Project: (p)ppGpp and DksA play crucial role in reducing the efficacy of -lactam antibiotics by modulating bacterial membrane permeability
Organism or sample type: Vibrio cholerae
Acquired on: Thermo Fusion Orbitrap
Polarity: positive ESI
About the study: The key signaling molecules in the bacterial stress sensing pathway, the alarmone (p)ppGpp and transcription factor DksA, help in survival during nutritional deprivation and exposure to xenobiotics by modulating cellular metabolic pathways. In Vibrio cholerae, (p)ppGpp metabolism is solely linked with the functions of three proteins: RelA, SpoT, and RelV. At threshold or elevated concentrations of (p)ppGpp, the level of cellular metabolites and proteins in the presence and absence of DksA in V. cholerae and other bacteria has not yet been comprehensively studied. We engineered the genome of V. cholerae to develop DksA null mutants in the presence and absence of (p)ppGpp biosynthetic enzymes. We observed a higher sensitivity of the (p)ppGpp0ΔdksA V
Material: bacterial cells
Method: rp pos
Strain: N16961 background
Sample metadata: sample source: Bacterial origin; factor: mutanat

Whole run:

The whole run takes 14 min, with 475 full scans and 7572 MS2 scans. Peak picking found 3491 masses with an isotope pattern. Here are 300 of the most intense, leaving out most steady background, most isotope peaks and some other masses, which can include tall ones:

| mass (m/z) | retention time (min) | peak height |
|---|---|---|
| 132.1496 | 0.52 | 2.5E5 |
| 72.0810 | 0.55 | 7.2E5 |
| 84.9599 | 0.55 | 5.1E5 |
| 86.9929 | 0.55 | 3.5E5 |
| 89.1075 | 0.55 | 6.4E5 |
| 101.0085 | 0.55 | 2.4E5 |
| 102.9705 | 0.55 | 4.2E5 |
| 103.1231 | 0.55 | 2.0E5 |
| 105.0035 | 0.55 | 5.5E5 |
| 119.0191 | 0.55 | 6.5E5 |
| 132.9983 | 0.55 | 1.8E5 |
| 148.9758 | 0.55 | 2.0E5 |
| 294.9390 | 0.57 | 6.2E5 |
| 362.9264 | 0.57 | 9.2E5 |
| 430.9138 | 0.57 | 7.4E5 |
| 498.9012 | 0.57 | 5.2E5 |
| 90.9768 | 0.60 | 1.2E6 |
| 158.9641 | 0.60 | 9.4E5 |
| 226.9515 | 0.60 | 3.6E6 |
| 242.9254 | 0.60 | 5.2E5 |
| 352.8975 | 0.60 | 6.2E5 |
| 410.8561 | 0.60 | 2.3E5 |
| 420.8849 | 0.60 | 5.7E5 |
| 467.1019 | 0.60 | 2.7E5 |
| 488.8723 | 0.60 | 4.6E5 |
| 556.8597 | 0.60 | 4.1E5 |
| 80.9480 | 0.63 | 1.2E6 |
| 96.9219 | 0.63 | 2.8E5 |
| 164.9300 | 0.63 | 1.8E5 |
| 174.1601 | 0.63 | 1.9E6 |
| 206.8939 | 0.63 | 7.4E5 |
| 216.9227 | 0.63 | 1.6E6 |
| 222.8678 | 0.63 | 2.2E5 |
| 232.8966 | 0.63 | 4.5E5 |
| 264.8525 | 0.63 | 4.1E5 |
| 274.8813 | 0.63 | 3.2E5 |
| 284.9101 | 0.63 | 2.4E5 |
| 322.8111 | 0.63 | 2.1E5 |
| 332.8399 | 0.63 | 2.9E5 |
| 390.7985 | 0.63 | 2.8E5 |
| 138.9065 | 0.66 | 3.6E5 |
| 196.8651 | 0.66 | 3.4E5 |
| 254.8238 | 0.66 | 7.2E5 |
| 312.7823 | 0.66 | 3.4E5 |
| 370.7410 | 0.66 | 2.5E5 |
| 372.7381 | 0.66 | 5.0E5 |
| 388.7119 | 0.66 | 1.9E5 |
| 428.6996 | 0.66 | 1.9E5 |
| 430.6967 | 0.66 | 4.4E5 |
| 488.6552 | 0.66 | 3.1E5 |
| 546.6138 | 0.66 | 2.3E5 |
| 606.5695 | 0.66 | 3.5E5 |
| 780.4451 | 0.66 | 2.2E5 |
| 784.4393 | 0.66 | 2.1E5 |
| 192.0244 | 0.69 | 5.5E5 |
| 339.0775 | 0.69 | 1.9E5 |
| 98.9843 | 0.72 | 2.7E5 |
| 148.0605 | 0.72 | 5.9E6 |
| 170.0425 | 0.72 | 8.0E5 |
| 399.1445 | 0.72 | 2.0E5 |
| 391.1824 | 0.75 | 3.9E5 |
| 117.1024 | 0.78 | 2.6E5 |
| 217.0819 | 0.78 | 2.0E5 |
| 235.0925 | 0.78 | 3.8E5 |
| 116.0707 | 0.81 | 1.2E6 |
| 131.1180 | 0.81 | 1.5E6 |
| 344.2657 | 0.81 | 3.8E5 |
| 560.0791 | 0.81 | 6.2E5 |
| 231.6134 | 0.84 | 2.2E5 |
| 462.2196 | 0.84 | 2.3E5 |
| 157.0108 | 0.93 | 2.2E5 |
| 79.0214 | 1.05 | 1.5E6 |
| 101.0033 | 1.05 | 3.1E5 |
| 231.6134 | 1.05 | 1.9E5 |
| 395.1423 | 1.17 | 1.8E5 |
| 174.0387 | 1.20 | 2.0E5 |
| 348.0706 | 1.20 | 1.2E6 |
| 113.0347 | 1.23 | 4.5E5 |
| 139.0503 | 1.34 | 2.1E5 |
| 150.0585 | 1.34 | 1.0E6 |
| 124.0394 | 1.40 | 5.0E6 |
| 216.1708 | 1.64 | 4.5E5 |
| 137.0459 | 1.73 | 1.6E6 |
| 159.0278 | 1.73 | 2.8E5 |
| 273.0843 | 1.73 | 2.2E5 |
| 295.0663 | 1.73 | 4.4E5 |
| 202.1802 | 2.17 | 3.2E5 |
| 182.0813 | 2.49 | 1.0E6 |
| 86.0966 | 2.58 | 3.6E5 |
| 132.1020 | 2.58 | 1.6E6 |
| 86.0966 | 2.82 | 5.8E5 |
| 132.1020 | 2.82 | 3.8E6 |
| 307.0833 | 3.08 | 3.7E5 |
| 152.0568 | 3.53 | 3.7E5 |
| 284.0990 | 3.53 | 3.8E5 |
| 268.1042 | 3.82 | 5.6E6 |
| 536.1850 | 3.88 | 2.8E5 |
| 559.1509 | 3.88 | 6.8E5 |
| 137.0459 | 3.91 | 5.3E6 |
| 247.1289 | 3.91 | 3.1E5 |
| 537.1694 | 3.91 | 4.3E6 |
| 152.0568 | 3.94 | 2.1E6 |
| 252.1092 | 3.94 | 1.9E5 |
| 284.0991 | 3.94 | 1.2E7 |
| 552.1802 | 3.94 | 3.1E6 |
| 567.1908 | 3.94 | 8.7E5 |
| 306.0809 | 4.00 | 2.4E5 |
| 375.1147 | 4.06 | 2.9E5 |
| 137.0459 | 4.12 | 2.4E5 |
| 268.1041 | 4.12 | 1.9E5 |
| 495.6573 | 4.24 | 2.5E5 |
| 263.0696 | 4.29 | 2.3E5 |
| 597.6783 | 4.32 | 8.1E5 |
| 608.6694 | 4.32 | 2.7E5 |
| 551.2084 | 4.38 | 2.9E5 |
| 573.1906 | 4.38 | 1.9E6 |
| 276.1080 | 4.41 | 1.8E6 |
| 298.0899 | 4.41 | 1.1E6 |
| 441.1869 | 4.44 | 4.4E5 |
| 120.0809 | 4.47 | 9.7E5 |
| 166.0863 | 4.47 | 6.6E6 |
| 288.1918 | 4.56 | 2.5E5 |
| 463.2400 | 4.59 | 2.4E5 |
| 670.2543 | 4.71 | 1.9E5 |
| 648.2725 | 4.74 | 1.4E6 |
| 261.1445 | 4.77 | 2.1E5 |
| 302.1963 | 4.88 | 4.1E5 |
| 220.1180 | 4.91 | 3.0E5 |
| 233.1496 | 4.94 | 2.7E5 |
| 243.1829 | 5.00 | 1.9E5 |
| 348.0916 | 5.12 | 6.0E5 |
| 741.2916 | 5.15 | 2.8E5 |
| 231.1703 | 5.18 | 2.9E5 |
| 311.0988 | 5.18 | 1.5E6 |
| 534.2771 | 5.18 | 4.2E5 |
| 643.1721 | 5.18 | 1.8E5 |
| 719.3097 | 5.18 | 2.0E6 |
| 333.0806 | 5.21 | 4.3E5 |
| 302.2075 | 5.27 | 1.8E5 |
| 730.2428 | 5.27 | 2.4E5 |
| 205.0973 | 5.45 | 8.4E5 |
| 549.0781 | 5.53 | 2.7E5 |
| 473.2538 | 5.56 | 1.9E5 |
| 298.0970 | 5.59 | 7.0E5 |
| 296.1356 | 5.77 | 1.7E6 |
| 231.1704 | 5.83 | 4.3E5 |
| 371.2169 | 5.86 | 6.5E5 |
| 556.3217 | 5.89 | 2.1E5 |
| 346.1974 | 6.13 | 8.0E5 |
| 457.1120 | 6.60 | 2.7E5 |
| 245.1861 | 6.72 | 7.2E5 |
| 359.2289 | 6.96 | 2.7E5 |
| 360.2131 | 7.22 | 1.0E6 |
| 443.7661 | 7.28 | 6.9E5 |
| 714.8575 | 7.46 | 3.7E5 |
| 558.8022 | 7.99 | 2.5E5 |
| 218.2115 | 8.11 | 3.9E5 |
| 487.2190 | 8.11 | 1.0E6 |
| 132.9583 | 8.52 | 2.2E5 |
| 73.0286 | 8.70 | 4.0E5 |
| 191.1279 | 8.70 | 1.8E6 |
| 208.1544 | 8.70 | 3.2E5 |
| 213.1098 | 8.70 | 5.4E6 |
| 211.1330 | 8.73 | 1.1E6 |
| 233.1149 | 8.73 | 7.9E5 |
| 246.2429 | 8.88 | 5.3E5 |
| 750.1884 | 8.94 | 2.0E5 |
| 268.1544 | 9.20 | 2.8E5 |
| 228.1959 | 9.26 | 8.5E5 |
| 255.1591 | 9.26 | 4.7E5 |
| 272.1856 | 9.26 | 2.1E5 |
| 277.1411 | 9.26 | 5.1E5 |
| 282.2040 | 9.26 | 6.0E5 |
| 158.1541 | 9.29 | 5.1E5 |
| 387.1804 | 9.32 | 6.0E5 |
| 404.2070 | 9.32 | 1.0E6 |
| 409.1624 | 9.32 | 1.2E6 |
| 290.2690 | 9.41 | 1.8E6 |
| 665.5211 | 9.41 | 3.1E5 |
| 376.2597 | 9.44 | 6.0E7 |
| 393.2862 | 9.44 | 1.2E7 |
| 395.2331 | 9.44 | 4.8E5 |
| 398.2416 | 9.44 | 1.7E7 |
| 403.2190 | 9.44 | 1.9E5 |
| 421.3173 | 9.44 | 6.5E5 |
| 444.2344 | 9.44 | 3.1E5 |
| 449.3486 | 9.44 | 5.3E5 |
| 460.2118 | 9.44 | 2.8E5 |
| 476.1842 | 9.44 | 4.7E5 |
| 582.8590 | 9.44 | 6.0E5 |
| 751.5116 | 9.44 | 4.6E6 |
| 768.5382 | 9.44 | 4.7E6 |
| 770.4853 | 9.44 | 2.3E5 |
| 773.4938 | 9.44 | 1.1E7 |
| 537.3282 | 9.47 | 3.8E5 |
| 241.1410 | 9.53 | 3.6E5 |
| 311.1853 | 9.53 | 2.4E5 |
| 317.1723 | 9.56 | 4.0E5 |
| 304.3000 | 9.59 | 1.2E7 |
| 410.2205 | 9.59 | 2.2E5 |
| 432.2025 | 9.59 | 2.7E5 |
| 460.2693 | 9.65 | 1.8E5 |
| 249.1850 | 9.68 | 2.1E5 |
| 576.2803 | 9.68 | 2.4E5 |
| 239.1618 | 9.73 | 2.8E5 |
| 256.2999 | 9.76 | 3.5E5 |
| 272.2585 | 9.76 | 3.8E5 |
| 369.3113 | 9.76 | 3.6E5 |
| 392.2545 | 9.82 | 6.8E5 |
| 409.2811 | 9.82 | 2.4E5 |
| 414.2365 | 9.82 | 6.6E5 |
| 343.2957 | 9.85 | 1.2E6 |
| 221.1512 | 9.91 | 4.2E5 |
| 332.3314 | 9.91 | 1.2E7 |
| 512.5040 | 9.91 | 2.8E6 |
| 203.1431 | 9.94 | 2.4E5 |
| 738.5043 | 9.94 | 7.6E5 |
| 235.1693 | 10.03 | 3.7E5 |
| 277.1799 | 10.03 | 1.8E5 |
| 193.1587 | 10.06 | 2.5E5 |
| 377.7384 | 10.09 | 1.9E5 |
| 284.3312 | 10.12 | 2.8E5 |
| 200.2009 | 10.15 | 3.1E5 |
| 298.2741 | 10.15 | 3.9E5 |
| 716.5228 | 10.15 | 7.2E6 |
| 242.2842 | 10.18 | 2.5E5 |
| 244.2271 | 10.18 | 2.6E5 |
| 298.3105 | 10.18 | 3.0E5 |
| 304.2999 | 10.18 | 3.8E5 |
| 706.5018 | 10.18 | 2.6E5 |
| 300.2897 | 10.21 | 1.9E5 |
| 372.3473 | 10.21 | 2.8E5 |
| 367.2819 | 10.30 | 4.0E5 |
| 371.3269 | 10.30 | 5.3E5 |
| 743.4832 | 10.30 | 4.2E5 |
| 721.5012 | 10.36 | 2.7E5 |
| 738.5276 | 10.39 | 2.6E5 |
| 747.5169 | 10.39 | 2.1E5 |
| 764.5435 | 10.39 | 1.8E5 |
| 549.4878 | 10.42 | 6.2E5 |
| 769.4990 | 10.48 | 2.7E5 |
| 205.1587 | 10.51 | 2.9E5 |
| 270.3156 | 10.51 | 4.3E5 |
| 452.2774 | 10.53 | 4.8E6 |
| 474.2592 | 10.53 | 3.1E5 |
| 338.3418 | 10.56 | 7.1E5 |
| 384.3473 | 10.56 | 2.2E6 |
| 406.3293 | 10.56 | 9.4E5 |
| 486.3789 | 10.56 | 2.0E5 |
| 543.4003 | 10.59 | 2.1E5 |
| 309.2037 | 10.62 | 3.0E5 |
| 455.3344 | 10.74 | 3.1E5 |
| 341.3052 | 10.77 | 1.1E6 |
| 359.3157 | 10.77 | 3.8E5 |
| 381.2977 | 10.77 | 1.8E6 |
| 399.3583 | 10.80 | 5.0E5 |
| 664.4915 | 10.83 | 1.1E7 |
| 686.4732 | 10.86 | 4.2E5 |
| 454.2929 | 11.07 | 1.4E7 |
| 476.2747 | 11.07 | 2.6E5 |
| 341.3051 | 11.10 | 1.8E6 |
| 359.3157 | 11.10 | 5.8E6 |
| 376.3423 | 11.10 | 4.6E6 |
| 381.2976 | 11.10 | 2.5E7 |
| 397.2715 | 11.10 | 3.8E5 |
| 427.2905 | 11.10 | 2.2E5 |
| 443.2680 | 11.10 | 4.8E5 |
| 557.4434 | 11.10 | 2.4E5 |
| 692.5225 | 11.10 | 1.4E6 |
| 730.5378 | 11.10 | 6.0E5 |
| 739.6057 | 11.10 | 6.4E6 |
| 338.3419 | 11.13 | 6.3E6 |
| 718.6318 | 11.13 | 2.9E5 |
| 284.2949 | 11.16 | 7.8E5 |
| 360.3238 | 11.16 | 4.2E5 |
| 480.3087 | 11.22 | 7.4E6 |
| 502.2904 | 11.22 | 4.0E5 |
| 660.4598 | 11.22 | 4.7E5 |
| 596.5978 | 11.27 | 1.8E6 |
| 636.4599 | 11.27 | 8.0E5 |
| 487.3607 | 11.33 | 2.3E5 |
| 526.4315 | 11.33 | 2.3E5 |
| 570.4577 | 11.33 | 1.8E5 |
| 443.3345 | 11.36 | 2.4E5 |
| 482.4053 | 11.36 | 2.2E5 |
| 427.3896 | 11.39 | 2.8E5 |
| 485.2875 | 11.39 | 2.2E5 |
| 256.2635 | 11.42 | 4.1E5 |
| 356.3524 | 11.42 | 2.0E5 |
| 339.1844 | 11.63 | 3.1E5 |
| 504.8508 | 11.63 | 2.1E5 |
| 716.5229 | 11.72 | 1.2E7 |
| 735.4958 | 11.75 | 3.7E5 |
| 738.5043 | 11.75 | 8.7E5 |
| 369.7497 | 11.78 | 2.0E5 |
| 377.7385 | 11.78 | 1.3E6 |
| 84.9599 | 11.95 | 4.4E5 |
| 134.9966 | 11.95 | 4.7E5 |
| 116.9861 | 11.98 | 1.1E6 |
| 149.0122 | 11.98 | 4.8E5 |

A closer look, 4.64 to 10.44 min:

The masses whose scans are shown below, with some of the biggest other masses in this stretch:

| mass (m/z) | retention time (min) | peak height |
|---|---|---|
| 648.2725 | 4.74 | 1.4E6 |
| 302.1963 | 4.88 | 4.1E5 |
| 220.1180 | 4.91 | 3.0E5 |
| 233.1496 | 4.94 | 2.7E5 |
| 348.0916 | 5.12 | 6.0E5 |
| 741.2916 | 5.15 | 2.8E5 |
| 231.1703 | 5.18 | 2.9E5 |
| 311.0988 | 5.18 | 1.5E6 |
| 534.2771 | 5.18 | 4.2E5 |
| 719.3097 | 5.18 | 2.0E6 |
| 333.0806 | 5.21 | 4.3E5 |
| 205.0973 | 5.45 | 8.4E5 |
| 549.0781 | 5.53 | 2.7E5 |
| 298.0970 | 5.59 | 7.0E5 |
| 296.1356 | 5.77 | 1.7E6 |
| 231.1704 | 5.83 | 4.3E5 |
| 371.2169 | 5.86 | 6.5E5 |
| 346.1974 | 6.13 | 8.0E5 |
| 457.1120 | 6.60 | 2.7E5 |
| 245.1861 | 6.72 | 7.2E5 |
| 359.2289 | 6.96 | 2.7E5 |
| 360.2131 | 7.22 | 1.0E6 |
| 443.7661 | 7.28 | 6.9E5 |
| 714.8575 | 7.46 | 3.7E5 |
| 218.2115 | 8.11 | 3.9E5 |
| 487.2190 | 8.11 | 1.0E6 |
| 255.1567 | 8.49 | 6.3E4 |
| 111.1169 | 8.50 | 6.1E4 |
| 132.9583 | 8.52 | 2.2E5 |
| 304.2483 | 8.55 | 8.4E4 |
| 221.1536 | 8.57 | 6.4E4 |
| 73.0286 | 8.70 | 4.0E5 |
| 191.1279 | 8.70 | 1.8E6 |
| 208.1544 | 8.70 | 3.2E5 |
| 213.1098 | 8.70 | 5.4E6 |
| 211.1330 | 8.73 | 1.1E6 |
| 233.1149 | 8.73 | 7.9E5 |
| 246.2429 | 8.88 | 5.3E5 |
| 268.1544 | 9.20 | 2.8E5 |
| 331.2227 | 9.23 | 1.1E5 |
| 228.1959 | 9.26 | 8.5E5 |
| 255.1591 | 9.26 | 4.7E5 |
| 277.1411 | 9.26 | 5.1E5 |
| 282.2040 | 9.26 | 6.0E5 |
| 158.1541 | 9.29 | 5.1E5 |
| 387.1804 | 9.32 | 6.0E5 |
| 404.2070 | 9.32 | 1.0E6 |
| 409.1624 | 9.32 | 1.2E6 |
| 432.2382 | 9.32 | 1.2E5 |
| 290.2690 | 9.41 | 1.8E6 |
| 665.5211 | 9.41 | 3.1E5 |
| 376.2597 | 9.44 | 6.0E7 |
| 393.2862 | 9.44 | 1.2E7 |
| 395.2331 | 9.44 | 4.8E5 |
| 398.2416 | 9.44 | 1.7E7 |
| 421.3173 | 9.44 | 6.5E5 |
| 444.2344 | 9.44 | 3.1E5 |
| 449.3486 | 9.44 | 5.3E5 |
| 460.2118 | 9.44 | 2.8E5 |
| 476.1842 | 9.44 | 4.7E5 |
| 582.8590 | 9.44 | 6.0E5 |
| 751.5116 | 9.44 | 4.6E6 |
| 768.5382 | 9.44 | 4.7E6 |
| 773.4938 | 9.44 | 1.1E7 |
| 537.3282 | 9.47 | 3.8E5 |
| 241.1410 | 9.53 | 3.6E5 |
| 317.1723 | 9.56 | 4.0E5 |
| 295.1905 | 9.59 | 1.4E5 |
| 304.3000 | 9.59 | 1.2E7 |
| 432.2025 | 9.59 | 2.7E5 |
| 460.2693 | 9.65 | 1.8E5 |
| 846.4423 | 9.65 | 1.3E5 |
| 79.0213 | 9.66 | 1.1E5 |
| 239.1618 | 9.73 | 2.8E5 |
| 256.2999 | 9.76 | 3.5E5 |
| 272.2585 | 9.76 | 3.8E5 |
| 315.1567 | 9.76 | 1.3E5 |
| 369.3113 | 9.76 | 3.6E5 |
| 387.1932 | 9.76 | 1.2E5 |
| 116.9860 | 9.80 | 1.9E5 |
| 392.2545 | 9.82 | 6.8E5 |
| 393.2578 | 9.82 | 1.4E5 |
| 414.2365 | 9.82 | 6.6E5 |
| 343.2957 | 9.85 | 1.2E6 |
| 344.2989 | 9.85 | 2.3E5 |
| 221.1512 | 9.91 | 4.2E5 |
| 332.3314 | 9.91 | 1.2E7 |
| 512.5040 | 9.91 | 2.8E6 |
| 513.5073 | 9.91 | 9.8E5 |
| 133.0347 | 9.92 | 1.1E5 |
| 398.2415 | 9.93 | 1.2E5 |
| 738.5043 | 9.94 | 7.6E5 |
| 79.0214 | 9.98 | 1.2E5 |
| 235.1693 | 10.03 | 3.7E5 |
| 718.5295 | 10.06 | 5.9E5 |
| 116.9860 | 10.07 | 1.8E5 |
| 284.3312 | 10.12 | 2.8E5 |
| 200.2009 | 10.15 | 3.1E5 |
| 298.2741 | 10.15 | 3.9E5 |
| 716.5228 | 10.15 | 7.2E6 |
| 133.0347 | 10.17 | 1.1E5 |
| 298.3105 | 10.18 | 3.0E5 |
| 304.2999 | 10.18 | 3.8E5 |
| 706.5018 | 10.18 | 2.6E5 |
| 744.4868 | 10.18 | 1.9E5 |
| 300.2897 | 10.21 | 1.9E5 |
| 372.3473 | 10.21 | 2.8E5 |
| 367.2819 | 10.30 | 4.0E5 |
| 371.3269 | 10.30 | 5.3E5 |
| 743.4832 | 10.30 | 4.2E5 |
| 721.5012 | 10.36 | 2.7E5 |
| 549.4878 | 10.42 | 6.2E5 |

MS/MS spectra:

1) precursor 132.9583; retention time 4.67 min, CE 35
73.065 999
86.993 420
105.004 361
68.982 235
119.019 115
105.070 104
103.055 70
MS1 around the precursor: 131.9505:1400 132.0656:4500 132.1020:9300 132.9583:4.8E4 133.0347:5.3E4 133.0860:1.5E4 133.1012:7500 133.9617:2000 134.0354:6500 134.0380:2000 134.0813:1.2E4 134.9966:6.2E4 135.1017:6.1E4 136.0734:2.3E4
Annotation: No confident match or formula. The spectrum may be mixed.

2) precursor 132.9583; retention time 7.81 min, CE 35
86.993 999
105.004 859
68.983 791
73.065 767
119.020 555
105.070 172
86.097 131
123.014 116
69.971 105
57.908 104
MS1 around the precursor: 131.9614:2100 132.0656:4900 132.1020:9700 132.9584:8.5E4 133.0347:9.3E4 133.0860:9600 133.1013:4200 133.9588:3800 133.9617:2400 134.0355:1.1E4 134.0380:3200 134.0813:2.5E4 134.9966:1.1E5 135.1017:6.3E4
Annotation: Not annotated. The spectrum may be mixed.

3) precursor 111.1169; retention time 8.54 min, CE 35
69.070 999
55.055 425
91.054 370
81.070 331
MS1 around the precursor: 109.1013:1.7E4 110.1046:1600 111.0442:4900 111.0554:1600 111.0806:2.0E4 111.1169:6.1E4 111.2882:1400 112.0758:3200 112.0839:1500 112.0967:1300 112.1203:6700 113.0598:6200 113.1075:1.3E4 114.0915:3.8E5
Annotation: Composition C8H15+; not identified further.
Peaks: 81.070 C6H9+; 69.070 C5H9+; 55.055 C4H7+

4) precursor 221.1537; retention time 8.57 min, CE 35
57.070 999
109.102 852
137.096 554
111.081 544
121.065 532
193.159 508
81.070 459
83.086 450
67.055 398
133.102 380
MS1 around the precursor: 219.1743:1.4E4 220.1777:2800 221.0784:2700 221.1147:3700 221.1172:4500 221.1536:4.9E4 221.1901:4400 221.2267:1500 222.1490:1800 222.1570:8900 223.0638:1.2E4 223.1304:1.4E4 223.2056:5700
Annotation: Composition C14H21O2+; not identified further.
Peaks: 193.159 C13H21O+; 137.096 C9H13O+; 133.102 C10H13+; 121.065 C8H9O+; 111.081 C7H11O+; 109.102 C8H13+; 83.086 C6H11+; 81.070 C6H9+; 67.055 C5H7+; 57.070 C4H9+

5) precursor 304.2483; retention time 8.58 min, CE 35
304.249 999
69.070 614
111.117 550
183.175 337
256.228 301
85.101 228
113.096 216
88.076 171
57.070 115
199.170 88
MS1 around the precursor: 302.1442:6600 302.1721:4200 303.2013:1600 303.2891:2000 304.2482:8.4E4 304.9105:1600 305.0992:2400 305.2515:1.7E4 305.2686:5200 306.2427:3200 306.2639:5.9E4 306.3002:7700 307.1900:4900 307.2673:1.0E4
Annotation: Composition C16H34NO4+; not identified further.
Peaks: 304.249 C16H34NO4+ precursor; 256.228 C15H30NO2+; 199.170 C12H23O2+; 183.175 C12H23O+; 113.096 C7H13O+; 111.117 C8H15+; 85.101 C6H13+; 69.070 C5H9+; 57.070 C4H9+

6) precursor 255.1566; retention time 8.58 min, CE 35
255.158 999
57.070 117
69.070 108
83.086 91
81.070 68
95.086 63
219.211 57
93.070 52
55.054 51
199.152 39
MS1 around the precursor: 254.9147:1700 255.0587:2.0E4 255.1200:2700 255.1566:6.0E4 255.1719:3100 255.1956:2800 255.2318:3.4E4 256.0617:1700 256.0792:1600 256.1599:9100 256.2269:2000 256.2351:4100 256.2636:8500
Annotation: Composition C12H24NaO4+; not identified further. Another ion of the same compound would help confirm this.
Peaks: 255.158 C12H24NaO4+ precursor; 95.086 C7H11+; 93.070 C7H9+; 83.086 C6H11+; 81.070 C6H9+; 69.070 C5H9+; 57.070 C4H9+; 55.054 C4H7+

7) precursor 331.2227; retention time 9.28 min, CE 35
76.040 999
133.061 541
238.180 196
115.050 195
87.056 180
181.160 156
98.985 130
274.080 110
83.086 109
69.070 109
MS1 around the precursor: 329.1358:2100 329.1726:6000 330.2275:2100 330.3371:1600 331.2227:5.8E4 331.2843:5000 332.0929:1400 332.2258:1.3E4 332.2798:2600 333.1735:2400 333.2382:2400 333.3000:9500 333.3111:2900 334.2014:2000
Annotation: C16H31N2O5+; most likely C16H30N2O5 as [M+H]+. No structure assigned.
Structure candidates for C16H30N2O5 [M+H]+, most likely first: 0.20 CCCCCCCCCC(O)CC(=O)NCC(=O)NCC(=O)O (in silico); 0.80 other
Peaks: 238.180 C14H24NO2+; 181.160 C12H21O+; 133.061 C4H9N2O3+; 115.050 C4H7N2O2+; 87.056 C3H7N2O+; 83.086 C6H11+; 76.040 C2H6NO2+; 69.070 C5H9+

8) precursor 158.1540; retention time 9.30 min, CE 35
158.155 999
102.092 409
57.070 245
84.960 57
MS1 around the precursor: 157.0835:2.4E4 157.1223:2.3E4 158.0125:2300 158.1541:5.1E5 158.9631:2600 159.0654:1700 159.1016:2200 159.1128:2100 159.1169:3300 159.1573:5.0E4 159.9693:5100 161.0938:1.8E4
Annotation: C9H20NO+; most likely C9H19NO as [M+H]+. No structure assigned.
Structure candidates for C9H19NO [M+H]+, most likely first: 0.38 N,N-dibutylformamide, CCCCN(C=O)CCCC; 0.08 N-tert-butyl-2,2-dimethylpropanamide, CC(C)(C)NC(=O)C(C)(C)C; 0.54 other
Peaks: 158.155 C9H20NO+ precursor; 102.092 C5H12NO+; 57.070 C4H9+

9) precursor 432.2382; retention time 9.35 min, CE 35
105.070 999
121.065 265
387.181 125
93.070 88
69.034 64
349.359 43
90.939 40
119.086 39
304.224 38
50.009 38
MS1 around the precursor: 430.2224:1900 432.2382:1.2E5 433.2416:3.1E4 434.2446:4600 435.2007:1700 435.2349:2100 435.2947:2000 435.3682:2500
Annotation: Best ion formula, uncertain: C24H34NO6+.
Peaks: 387.181 C22H27O6+; 121.065 C8H9O+; 105.070 C8H9+; 93.070 C7H9+; 69.034 C4H5O+

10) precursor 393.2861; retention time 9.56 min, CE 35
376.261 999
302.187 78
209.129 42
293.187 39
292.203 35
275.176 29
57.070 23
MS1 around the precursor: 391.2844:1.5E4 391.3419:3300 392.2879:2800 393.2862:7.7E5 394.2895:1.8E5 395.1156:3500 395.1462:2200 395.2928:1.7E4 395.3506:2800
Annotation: [M+NH4]+ of C21H33N3O3; best candidate, uncertain: CC(C)(C)C(=O)Nc1cc(NC(=O)C(C)(C)C)cc(NC(=O)C(C)(C)C)c1. Likely class: Benzene and substituted derivatives.
Structure candidates for C21H33N3O3 [M+NH4]+, most likely first: 0.66 CC(C)(C)C(=O)Nc1cc(NC(=O)C(C)(C)C)cc(NC(=O)C(C)(C)C)c1; 0.05 N-[3,5-bis(2-methylbutanoylamino)phenyl]-2-methylbutanamide, CCC(C)C(=O)Nc1cc(NC(=O)C(C)CC)cc(NC(=O)C(C)CC)c1; 0.29 other
Peaks: 376.261 C21H34N3O3+; 209.129 C11H17N2O2+

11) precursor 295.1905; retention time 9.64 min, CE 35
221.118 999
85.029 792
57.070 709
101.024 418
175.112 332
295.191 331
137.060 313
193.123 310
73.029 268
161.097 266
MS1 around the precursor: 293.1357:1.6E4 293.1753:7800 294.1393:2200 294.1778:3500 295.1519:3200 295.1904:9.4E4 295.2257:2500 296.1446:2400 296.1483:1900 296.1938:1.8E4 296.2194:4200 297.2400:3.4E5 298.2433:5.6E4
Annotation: C17H27O4+; most likely C17H26O4 as [M+H]+. No structure assigned.
Peaks: 295.191 C17H27O4+ precursor; 221.118 C13H17O3+; 193.123 C12H17O2+; 175.112 C12H15O+; 161.097 C11H13O+; 137.060 C8H9O2+; 101.024 C4H5O3+; 85.029 C4H5O2+; 73.029 C3H5O2+; 57.070 C4H9+

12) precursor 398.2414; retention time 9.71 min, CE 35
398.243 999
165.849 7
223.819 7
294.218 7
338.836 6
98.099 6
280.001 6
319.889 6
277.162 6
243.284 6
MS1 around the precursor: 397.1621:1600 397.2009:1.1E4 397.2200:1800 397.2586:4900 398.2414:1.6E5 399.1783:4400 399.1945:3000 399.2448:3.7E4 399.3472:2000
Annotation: Elutes with scan 10, and together they fit one molecule, C21H33N3O3, as [M+NH4]+ there and [M+Na]+ here. So this ion is probably C21H33N3NaO3+.

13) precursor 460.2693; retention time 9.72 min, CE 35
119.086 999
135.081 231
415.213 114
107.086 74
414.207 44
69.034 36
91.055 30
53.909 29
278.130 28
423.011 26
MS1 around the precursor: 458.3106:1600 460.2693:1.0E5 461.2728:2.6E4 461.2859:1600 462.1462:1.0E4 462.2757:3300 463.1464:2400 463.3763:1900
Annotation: Precursor loses C2H7N to 415.213. Formula candidates: C26H38NO6+, score 0.85. Assuming C26H38NO6+: assigned product ions: 415.213 C24H31O6+, 135.081 C9H11O+, 119.086 C9H11+, 107.086 C8H11+.

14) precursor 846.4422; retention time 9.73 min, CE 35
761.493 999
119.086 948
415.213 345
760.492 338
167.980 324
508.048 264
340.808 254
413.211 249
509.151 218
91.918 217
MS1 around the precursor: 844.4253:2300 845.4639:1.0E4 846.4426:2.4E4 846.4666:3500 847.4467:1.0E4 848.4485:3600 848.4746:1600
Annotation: Best ion formula, uncertain: C48H64NO12+. Another ion of the same compound would help confirm this. Some main peaks are unassigned, so the spectrum may be mixed.

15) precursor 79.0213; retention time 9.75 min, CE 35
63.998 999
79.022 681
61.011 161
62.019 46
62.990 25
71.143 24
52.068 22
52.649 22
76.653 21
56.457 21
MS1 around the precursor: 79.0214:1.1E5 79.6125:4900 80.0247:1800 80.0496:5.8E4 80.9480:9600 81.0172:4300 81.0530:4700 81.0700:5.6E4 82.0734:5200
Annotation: [M+H]+ of C2H6OS: Dimethyl sulfoxide, C[S+](C)[O-].
Structure candidates for C2H6OS [M+H]+, most likely first: 0.90 Dimethyl sulfoxide, C[S+](C)[O-]; 0.10 other
Peaks: 79.022 C2H7OS+ precursor; 61.011 C2H5S+

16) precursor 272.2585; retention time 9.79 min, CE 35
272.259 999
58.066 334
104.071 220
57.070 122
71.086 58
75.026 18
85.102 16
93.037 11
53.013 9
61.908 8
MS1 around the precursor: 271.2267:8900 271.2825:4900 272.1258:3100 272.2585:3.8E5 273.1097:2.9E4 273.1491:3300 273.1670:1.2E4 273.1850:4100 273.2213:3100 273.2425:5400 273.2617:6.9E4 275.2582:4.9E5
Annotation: Likely 2-(Dodecyldimethylammonio)acetate, CCCCCCCCCCCC[N+](C)(C)CC(=O)[O-] or a close isomer (C16H33NO2, [M+H]+).
Peaks: 272.259 C16H34NO2+ precursor; 104.071 C4H10NO2+; 85.102 C6H13+; 71.086 C5H11+; 58.066 C3H8N+; 57.070 C4H9+

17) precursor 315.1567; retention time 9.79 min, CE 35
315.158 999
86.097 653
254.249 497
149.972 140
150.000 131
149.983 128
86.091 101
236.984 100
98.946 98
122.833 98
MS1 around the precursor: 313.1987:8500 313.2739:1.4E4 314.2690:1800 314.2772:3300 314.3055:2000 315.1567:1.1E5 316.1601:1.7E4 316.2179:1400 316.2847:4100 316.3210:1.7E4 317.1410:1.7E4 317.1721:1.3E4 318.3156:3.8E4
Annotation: Small ions: 86.097 C5H12N+.

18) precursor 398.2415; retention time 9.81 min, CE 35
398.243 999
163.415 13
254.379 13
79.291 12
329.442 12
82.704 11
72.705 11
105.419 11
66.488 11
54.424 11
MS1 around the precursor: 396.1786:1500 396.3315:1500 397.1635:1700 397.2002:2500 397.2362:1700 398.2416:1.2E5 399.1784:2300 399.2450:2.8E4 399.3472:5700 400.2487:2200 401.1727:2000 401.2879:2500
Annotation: Composition C21H33N3NaO3+; not identified further. Another ion of the same compound would help confirm this.

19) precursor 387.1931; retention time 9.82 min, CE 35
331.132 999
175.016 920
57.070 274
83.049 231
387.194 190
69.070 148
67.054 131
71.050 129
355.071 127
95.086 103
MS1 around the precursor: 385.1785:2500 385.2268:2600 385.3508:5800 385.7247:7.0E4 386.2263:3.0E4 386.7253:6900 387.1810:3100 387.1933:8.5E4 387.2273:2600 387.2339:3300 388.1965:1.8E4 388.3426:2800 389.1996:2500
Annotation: Best ion formula, uncertain: C21H27N2O5+. A better scan would help confirm this.

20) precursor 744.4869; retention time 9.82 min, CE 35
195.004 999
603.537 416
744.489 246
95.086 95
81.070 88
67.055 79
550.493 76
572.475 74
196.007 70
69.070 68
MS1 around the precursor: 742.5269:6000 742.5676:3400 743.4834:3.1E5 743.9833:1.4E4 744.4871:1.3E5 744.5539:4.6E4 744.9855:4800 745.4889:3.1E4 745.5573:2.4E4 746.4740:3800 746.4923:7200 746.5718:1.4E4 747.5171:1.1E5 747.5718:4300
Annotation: Best ion formula, uncertain: C38H73NaO10P+.

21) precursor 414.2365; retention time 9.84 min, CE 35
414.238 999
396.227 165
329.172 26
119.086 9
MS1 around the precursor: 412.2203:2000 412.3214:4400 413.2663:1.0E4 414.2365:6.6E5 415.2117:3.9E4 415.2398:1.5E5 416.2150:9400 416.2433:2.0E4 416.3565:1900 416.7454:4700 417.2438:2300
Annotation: C21H33N3NaO4+; most likely C21H33N3O4 as [M+Na]+. No structure assigned. Another ion of the same compound would help confirm this.
Peaks: 414.238 C21H33N3NaO4+ precursor; 396.227 C21H31N3NaO3+; 329.172 C16H24N3NaO3+•; 119.086 C9H11+

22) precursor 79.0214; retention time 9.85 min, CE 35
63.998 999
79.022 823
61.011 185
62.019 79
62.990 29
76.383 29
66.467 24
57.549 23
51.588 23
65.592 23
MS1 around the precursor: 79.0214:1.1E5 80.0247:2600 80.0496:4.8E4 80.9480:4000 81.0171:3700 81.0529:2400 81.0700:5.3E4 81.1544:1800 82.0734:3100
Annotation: [M+H]+ of C2H6OS: Dimethyl sulfoxide, C[S+](C)[O-].
Structure candidates for C2H6OS [M+H]+, most likely first: 0.90 Dimethyl sulfoxide, C[S+](C)[O-]; 0.10 other
Peaks: 79.022 C2H7OS+ precursor; 61.011 C2H5S+

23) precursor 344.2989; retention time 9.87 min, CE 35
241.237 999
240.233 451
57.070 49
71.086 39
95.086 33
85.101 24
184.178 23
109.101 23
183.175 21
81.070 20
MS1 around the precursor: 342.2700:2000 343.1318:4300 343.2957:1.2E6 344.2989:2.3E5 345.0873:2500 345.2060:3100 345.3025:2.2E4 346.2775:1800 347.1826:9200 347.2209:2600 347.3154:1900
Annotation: Composition C19H39N2O3+; not identified further. The selected precursor is its M+1 isotope peak.

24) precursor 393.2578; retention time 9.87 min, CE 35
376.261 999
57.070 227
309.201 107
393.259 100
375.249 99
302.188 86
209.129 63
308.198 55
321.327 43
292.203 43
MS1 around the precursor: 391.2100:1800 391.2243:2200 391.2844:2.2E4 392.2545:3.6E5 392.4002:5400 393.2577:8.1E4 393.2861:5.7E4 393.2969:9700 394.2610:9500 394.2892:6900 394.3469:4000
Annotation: Best ion formula, uncertain: C21H34N3O4+. The selected precursor is its M+1 isotope peak.

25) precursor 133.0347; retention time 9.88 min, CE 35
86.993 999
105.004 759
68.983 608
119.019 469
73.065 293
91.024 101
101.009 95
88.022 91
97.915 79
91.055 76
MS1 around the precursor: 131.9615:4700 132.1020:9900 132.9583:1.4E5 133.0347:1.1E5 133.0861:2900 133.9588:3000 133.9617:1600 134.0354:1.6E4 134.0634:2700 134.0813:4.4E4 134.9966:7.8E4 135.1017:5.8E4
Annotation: Likely magnesium adduct ion: MgC3H9O4+. The spectrum may be mixed.

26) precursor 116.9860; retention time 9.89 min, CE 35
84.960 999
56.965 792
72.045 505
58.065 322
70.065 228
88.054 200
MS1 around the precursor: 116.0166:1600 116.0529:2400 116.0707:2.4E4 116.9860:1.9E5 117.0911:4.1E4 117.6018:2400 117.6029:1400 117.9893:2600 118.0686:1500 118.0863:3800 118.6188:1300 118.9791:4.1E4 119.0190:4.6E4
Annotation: Reads as inorganic or metal-containing ion. A better scan would help confirm this.

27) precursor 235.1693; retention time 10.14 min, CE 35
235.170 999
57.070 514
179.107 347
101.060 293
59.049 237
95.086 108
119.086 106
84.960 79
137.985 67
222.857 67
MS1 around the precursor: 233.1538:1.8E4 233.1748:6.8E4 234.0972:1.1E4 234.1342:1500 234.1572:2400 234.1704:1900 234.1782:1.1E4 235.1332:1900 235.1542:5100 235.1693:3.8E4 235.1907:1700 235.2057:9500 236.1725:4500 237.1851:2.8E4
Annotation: C15H23O2+; most likely C15H22O2 as [M+H]+. No structure assigned. A better scan would help confirm this.
Structure candidates for C15H22O2 [M+H]+, most likely first: 0.06 3-(4-tert-butylphenyl)-3-methylbutanoic acid, CC(C)(C)c1ccc(C(C)(C)CC(=O)O)cc1; 0.04 3,5-Ditert-butyl-4-hydroxybenzaldehyde, CC(C)(C)c1cc(C=O)cc(C(C)(C)C)c1O; 0.90 other
Peaks: 235.170 C15H23O2+ precursor; 179.107 C11H15O2+; 119.086 C9H11+; 101.060 C5H9O2+; 95.086 C7H11+; 59.049 C3H7O+; 57.070 C4H9+

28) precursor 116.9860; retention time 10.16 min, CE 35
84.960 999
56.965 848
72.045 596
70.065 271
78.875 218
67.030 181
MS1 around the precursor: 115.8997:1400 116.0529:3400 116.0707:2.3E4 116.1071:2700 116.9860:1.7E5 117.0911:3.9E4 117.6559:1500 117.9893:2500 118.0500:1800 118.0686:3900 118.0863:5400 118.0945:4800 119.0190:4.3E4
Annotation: Reads as inorganic or metal-containing ion. A better scan would help confirm this.

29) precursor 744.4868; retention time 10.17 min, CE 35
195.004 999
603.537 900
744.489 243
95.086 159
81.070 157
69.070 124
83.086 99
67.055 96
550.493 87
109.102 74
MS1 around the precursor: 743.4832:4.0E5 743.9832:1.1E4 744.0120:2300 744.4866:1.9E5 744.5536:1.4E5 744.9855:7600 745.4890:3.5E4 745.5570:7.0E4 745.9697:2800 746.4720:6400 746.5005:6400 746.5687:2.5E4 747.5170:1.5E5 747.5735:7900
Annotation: Best ion formula, uncertain: C38H73NaO10P+.

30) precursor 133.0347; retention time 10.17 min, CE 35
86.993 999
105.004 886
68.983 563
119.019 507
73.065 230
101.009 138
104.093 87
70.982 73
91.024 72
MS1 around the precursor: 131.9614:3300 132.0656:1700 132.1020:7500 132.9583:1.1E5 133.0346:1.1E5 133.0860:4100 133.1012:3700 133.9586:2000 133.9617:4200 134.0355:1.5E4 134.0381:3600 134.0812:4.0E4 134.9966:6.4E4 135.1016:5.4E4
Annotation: Likely magnesium adduct ion: MgC3H9O4+. The spectrum may be mixed.

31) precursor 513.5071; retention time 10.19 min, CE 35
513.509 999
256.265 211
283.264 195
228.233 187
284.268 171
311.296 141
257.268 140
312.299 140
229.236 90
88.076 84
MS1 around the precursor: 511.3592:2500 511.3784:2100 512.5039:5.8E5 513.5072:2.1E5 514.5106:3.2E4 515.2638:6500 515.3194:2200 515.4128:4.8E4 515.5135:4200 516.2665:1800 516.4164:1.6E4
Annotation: Composition C32H66NO3+; not identified further. The selected precursor is its M+1 isotope peak.

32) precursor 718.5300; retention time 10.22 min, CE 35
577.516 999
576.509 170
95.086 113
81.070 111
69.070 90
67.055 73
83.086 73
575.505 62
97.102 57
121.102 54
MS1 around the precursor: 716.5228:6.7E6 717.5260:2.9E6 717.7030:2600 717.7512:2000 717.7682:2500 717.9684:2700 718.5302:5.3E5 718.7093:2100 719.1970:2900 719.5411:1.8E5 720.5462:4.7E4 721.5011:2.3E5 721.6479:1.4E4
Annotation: Best ion formula, uncertain: C39H75NO8P+. The selected precursor is its M+2 isotope peak.

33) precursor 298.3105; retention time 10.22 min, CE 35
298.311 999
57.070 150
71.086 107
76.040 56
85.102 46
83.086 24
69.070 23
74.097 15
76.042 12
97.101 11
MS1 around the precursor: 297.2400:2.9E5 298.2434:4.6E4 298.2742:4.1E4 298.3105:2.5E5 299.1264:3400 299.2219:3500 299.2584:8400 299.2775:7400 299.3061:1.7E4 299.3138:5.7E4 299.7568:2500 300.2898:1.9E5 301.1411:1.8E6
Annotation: C19H40NO+; most likely C19H39NO as [M+H]+. No structure assigned.
Peaks: 298.311 C19H40NO+ precursor; 97.101 C7H13+; 85.102 C6H13+; 83.086 C6H11+; 74.097 C4H12N+; 71.086 C5H11+; 69.070 C5H9+; 57.070 C4H9+

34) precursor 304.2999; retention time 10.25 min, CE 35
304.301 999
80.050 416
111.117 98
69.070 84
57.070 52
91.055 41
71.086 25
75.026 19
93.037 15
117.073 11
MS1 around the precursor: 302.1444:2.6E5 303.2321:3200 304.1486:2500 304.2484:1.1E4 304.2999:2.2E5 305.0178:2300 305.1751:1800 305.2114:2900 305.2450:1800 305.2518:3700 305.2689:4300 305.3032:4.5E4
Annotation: Likely Cetylpyridinium, CCCCCCCCCCCCCCCC[n+]1ccccc1 or a close isomer (C21H38N, [M]+). Likely class: Pyridines and derivatives.
Peaks: 304.301 C21H38N+ precursor; 111.117 C8H15+; 91.055 C7H7+; 80.050 C5H6N+; 71.086 C5H11+; 69.070 C5H9+; 57.070 C4H9+

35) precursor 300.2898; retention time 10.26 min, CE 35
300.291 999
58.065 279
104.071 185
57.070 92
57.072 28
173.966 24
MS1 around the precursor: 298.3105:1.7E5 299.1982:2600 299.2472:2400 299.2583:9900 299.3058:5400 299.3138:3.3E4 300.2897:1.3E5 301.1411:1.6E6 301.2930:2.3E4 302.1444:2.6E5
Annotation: Composition C18H38NO2+; not identified further.
Peaks: 300.291 C18H38NO2+ precursor; 104.071 C4H10NO2+; 58.065 C3H8N+; 57.070 C4H9+

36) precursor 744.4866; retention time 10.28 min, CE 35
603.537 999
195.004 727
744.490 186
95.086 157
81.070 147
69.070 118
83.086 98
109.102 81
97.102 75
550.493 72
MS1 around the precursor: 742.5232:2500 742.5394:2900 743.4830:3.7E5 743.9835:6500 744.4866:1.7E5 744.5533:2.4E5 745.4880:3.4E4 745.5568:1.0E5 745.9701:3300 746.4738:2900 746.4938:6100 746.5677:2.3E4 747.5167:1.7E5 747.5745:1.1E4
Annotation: Best ion formula, uncertain: C38H73NaO10P+. The spectrum may be mixed.

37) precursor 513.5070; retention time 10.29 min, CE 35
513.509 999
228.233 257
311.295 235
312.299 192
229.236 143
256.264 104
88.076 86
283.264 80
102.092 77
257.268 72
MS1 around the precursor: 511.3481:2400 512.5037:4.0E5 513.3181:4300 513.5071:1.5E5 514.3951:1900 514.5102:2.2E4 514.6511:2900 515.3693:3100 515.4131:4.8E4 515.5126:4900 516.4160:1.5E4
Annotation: Composition C32H66NO3+; not identified further. The selected precursor is its M+1 isotope peak.

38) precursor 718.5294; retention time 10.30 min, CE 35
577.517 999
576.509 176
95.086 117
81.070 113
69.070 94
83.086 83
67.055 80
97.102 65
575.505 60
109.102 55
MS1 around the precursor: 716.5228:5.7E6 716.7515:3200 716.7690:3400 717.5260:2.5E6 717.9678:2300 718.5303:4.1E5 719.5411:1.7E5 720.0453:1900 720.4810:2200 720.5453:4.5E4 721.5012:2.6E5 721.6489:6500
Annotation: Small ions: 109.102 C8H13+, 97.102 C7H13+, 95.086 C7H11+, 83.086 C6H11+, 81.070 C6H9+, 69.070 C5H9+, 67.055 C5H7+.

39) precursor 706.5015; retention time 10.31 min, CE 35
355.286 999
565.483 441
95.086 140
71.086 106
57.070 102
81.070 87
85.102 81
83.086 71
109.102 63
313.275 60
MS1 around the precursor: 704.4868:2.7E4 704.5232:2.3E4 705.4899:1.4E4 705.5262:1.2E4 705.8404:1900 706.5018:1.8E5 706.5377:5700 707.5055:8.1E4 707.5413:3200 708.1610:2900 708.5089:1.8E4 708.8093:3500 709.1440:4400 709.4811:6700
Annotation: Best ion formula, uncertain: C37H73NO9P+.
Peaks: 355.286 C21H39O4+; 313.275 C19H37O3+; 109.102 C8H13+; 95.086 C7H11+; 85.102 C6H13+; 83.086 C6H11+; 81.070 C6H9+; 71.086 C5H11+; 57.070 C4H9+

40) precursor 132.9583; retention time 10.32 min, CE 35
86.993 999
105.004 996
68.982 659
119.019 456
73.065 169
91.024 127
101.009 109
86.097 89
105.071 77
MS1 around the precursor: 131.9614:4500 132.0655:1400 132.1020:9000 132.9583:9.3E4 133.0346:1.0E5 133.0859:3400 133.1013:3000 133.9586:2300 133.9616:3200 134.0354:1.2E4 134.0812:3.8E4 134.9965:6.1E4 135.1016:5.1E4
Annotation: No confident match or formula. The spectrum may be mixed.

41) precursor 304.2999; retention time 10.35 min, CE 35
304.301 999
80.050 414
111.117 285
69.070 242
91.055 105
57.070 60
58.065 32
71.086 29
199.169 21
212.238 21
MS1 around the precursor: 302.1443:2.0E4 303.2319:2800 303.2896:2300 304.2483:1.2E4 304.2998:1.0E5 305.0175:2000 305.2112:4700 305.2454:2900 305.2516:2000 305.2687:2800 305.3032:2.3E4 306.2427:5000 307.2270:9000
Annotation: Likely Cetylpyridinium, CCCCCCCCCCCCCCCC[n+]1ccccc1 or a close isomer (C21H38N, [M]+). Likely class: Pyridines and derivatives.
Peaks: 304.301 C21H38N+ precursor; 212.238 C14H30N+; 111.117 C8H15+; 91.055 C7H7+; 80.050 C5H6N+; 71.086 C5H11+; 69.070 C5H9+; 58.065 C3H8N+; 57.070 C4H9+

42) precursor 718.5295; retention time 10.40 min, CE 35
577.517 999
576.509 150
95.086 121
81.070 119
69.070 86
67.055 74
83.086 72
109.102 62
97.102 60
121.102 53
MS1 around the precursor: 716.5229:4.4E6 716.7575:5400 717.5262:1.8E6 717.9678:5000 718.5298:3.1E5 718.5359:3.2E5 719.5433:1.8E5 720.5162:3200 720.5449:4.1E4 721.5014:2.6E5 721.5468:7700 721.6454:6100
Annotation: Best ion formula, uncertain: C39H75NO8P+. The selected precursor is its M+2 isotope peak. The spectrum may be mixed.

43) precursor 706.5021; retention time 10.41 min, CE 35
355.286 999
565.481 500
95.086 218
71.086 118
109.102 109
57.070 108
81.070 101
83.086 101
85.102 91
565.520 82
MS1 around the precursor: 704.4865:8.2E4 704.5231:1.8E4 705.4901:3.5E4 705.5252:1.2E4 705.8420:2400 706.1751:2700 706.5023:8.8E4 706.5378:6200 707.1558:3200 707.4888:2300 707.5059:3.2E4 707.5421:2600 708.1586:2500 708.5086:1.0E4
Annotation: Best ion formula, uncertain: C37H73NO9P+.
Peaks: 565.520 C36H69O4+; 355.286 C21H39O4+; 109.102 C8H13+; 95.086 C7H11+; 85.102 C6H13+; 83.086 C6H11+; 81.070 C6H9+; 71.086 C5H11+; 57.070 C4H9+

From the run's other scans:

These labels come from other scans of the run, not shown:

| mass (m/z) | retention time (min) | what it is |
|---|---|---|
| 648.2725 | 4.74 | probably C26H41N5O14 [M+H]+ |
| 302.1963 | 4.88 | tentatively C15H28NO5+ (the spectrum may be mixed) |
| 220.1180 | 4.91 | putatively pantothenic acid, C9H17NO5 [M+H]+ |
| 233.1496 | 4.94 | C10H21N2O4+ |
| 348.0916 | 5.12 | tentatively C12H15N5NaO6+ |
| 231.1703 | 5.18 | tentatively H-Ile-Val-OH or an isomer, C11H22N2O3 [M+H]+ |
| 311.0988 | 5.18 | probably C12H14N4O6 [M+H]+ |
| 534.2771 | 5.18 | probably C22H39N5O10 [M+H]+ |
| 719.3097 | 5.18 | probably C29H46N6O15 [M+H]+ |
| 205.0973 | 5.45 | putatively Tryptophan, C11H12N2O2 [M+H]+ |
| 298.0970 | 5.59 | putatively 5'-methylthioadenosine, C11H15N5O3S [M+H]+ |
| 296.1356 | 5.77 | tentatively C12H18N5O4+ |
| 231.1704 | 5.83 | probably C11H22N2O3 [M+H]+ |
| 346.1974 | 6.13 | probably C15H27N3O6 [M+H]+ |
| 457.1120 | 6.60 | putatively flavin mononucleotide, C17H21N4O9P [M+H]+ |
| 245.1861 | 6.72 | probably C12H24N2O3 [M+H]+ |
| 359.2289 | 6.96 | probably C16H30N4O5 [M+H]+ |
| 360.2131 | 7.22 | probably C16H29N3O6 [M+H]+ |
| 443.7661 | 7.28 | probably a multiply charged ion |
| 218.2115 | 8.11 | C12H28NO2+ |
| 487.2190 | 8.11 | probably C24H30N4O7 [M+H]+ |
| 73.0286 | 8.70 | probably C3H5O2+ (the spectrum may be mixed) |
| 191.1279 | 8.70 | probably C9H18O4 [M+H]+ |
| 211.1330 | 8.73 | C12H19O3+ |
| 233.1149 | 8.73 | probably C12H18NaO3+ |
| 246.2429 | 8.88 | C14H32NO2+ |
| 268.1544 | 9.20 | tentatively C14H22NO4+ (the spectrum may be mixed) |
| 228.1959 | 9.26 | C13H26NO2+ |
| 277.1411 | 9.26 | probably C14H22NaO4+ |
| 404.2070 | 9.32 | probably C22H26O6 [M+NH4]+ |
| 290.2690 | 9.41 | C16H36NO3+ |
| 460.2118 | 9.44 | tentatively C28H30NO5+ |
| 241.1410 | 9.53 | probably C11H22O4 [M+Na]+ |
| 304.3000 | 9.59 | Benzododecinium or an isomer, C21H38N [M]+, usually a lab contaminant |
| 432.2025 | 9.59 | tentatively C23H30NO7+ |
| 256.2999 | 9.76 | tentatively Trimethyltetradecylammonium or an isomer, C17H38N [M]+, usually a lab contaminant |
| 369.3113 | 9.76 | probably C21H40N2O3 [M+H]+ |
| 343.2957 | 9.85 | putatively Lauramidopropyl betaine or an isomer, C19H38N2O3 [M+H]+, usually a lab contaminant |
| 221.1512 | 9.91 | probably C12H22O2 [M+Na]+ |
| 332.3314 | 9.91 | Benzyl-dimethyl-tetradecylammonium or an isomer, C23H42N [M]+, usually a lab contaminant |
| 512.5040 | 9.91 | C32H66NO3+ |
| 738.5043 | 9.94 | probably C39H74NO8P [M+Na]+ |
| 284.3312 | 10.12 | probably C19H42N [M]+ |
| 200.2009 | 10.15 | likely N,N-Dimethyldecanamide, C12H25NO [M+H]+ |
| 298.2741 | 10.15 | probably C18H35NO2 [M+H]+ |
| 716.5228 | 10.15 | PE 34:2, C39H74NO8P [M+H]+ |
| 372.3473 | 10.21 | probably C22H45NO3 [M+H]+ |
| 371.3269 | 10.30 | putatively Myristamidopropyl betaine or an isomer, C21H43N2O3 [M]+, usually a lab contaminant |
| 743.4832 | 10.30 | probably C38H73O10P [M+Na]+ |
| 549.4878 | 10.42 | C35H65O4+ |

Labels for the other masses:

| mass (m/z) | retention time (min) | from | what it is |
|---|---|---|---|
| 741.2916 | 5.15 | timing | probably [M+Na]+ of the molecule that gives 719.3097 (C29H46N6O15) |
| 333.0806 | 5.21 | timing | probably [M+Na]+ of the molecule that gives 311.0988 (C12H14N4O6) |
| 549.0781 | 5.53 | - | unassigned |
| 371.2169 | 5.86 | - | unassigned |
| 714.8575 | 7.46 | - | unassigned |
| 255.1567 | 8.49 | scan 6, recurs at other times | probably C12H24NaO4+ (perhaps background, or a peak's tail) |
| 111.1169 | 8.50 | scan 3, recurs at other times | C8H15+ (perhaps background, or a peak's tail) |
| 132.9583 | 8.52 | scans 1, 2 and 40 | unassigned |
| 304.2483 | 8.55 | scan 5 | C16H34NO4+ |
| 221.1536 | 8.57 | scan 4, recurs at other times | C14H21O2+ (perhaps background, or a peak's tail) |
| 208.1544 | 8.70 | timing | probably [M+NH4]+ of the molecule that gives 191.1279 (C9H18O4) |
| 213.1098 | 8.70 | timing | probably [M+Na]+ of the molecule that gives 191.1279 (C9H18O4) |
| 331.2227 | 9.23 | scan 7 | probably C16H30N2O5 [M+H]+ |
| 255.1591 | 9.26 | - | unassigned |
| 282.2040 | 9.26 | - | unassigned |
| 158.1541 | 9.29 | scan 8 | probably C9H19NO [M+H]+ |
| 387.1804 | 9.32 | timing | probably [M+H]+ of the molecule that gives 404.2070 (C22H26O6) |
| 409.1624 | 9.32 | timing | probably [M+Na]+ of the molecule that gives 404.2070 (C22H26O6) |
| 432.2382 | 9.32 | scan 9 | tentatively C24H34NO6+ |
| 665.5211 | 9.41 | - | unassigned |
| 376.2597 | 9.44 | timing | probably [M+H]+ of the molecule that gives 393.2862 (C21H33N3O3), usually a lab contaminant |
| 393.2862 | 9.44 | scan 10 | tentatively CC(C)(C)C(=O)Nc1cc(NC(=O)C(C)(C)C)cc(NC(=O)C(C)(C)C)c1, C21H33N3O3 [M+NH4]+, usually a lab contaminant |
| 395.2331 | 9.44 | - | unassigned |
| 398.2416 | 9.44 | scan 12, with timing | probably [M+Na]+ of the molecule that gives 393.2862 (C21H33N3O3), usually a lab contaminant |
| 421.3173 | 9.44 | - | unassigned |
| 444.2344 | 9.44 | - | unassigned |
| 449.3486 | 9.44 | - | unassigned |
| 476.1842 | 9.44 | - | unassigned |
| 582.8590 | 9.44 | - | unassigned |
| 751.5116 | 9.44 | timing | probably [2M+H]+ of the molecule that gives 393.2862 (C21H33N3O3), usually a lab contaminant |
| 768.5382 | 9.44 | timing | probably [2M+NH4]+ of the molecule that gives 393.2862 (C21H33N3O3), usually a lab contaminant |
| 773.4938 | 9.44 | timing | probably [2M+Na]+ of the molecule that gives 393.2862 (C21H33N3O3), usually a lab contaminant |
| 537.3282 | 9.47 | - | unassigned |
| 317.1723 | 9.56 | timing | probably [M+Na]+ of the molecule that gives 295.1905 (C17H26O4) |
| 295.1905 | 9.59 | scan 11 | probably C17H26O4 [M+H]+ |
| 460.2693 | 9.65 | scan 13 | unassigned |
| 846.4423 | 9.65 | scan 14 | tentatively C48H64NO12+ (the spectrum may be mixed) |
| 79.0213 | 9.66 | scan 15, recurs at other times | Dimethyl sulfoxide, C2H6OS [M+H]+, usually a lab contaminant (perhaps background, or a peak's tail) |
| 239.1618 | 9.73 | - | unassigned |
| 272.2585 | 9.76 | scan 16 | likely 2-(Dodecyldimethylammonio)acetate or an isomer, C16H33NO2 [M+H]+, usually a lab contaminant |
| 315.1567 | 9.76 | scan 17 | unassigned |
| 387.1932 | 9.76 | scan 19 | tentatively C21H27N2O5+ |
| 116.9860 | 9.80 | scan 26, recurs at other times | probably an inorganic or metal-containing ion (perhaps background, or a peak's tail) |
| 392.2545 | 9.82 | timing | probably [M+H]+ of the molecule that gives 414.2365 (C21H33N3O4) |
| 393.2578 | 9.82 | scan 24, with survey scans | probably an isotope peak of 392.2545 |
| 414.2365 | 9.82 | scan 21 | probably C21H33N3O4 [M+Na]+ |
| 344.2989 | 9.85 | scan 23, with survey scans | probably an isotope peak of 343.2957 |
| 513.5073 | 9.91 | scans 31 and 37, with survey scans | probably an isotope peak of 512.5040 |
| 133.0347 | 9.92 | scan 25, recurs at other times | probably a magnesium adduct ion (perhaps background, or a peak's tail) |
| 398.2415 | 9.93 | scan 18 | probably C21H33N3NaO3+ |
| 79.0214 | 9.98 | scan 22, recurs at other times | Dimethyl sulfoxide, C2H6OS [M+H]+, usually a lab contaminant (perhaps background, or a peak's tail) |
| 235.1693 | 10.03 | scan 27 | probably C15H22O2 [M+H]+ |
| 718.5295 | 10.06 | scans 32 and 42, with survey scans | probably an isotope peak of 716.5228 |
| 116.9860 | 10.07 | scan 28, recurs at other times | probably an inorganic or metal-containing ion (perhaps background, or a peak's tail) |
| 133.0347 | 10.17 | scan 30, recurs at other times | probably a magnesium adduct ion (perhaps background, or a peak's tail) |
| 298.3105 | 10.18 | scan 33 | probably C19H39NO [M+H]+ |
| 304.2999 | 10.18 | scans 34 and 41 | likely Cetylpyridinium or an isomer, C21H38N [M]+, usually a lab contaminant |
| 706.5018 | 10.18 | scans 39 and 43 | tentatively C37H73NO9P+ |
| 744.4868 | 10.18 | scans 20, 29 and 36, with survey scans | probably an isotope peak of 743.4832 |
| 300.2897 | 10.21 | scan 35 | C18H38NO2+ |
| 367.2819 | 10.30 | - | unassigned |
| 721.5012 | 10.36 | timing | probably [M+H]+ of the molecule that gives 743.4832 (C38H73O10P) |

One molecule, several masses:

- At 5.18 min, 2 masses probably come from one molecule, C29H46N6O15: 719.3097 [M+H]+ and 741.2916 [M+Na]+.
- At 5.18 min, 2 masses probably come from one molecule, C12H14N4O6: 311.0988 [M+H]+ and 333.0806 [M+Na]+.
- At 8.70 min, 3 masses probably come from one molecule, C9H18O4: 191.1279 [M+H]+, 213.1098 [M+Na]+ and 208.1544 [M+NH4]+.
- At 9.32 min, 3 masses probably come from one molecule, C22H26O6: 404.2070 [M+NH4]+, 387.1804 [M+H]+ and 409.1624 [M+Na]+.
- At 9.44 min, 6 masses probably come from one molecule, tentatively CC(C)(C)C(=O)Nc1cc(NC(=O)C(C)(C)C)cc(NC(=O)C(C)(C)C)c1 (C21H33N3O3), usually a lab contaminant: 393.2862 [M+NH4]+, 376.2597 [M+H]+, 398.2416 [M+Na]+, 751.5116 [2M+H]+, 773.4938 [2M+Na]+ and 768.5382 [2M+NH4]+.
- At 9.59 min, 2 masses probably come from one molecule, C17H26O4: 295.1905 [M+H]+ and 317.1723 [M+Na]+.
- At 9.82 min, 2 masses probably come from one molecule, C21H33N3O4: 414.2365 [M+Na]+ and 392.2545 [M+H]+.
- At 10.30 min, 2 masses probably come from one molecule, C38H73O10P: 743.4832 [M+Na]+ and 721.5012 [M+H]+.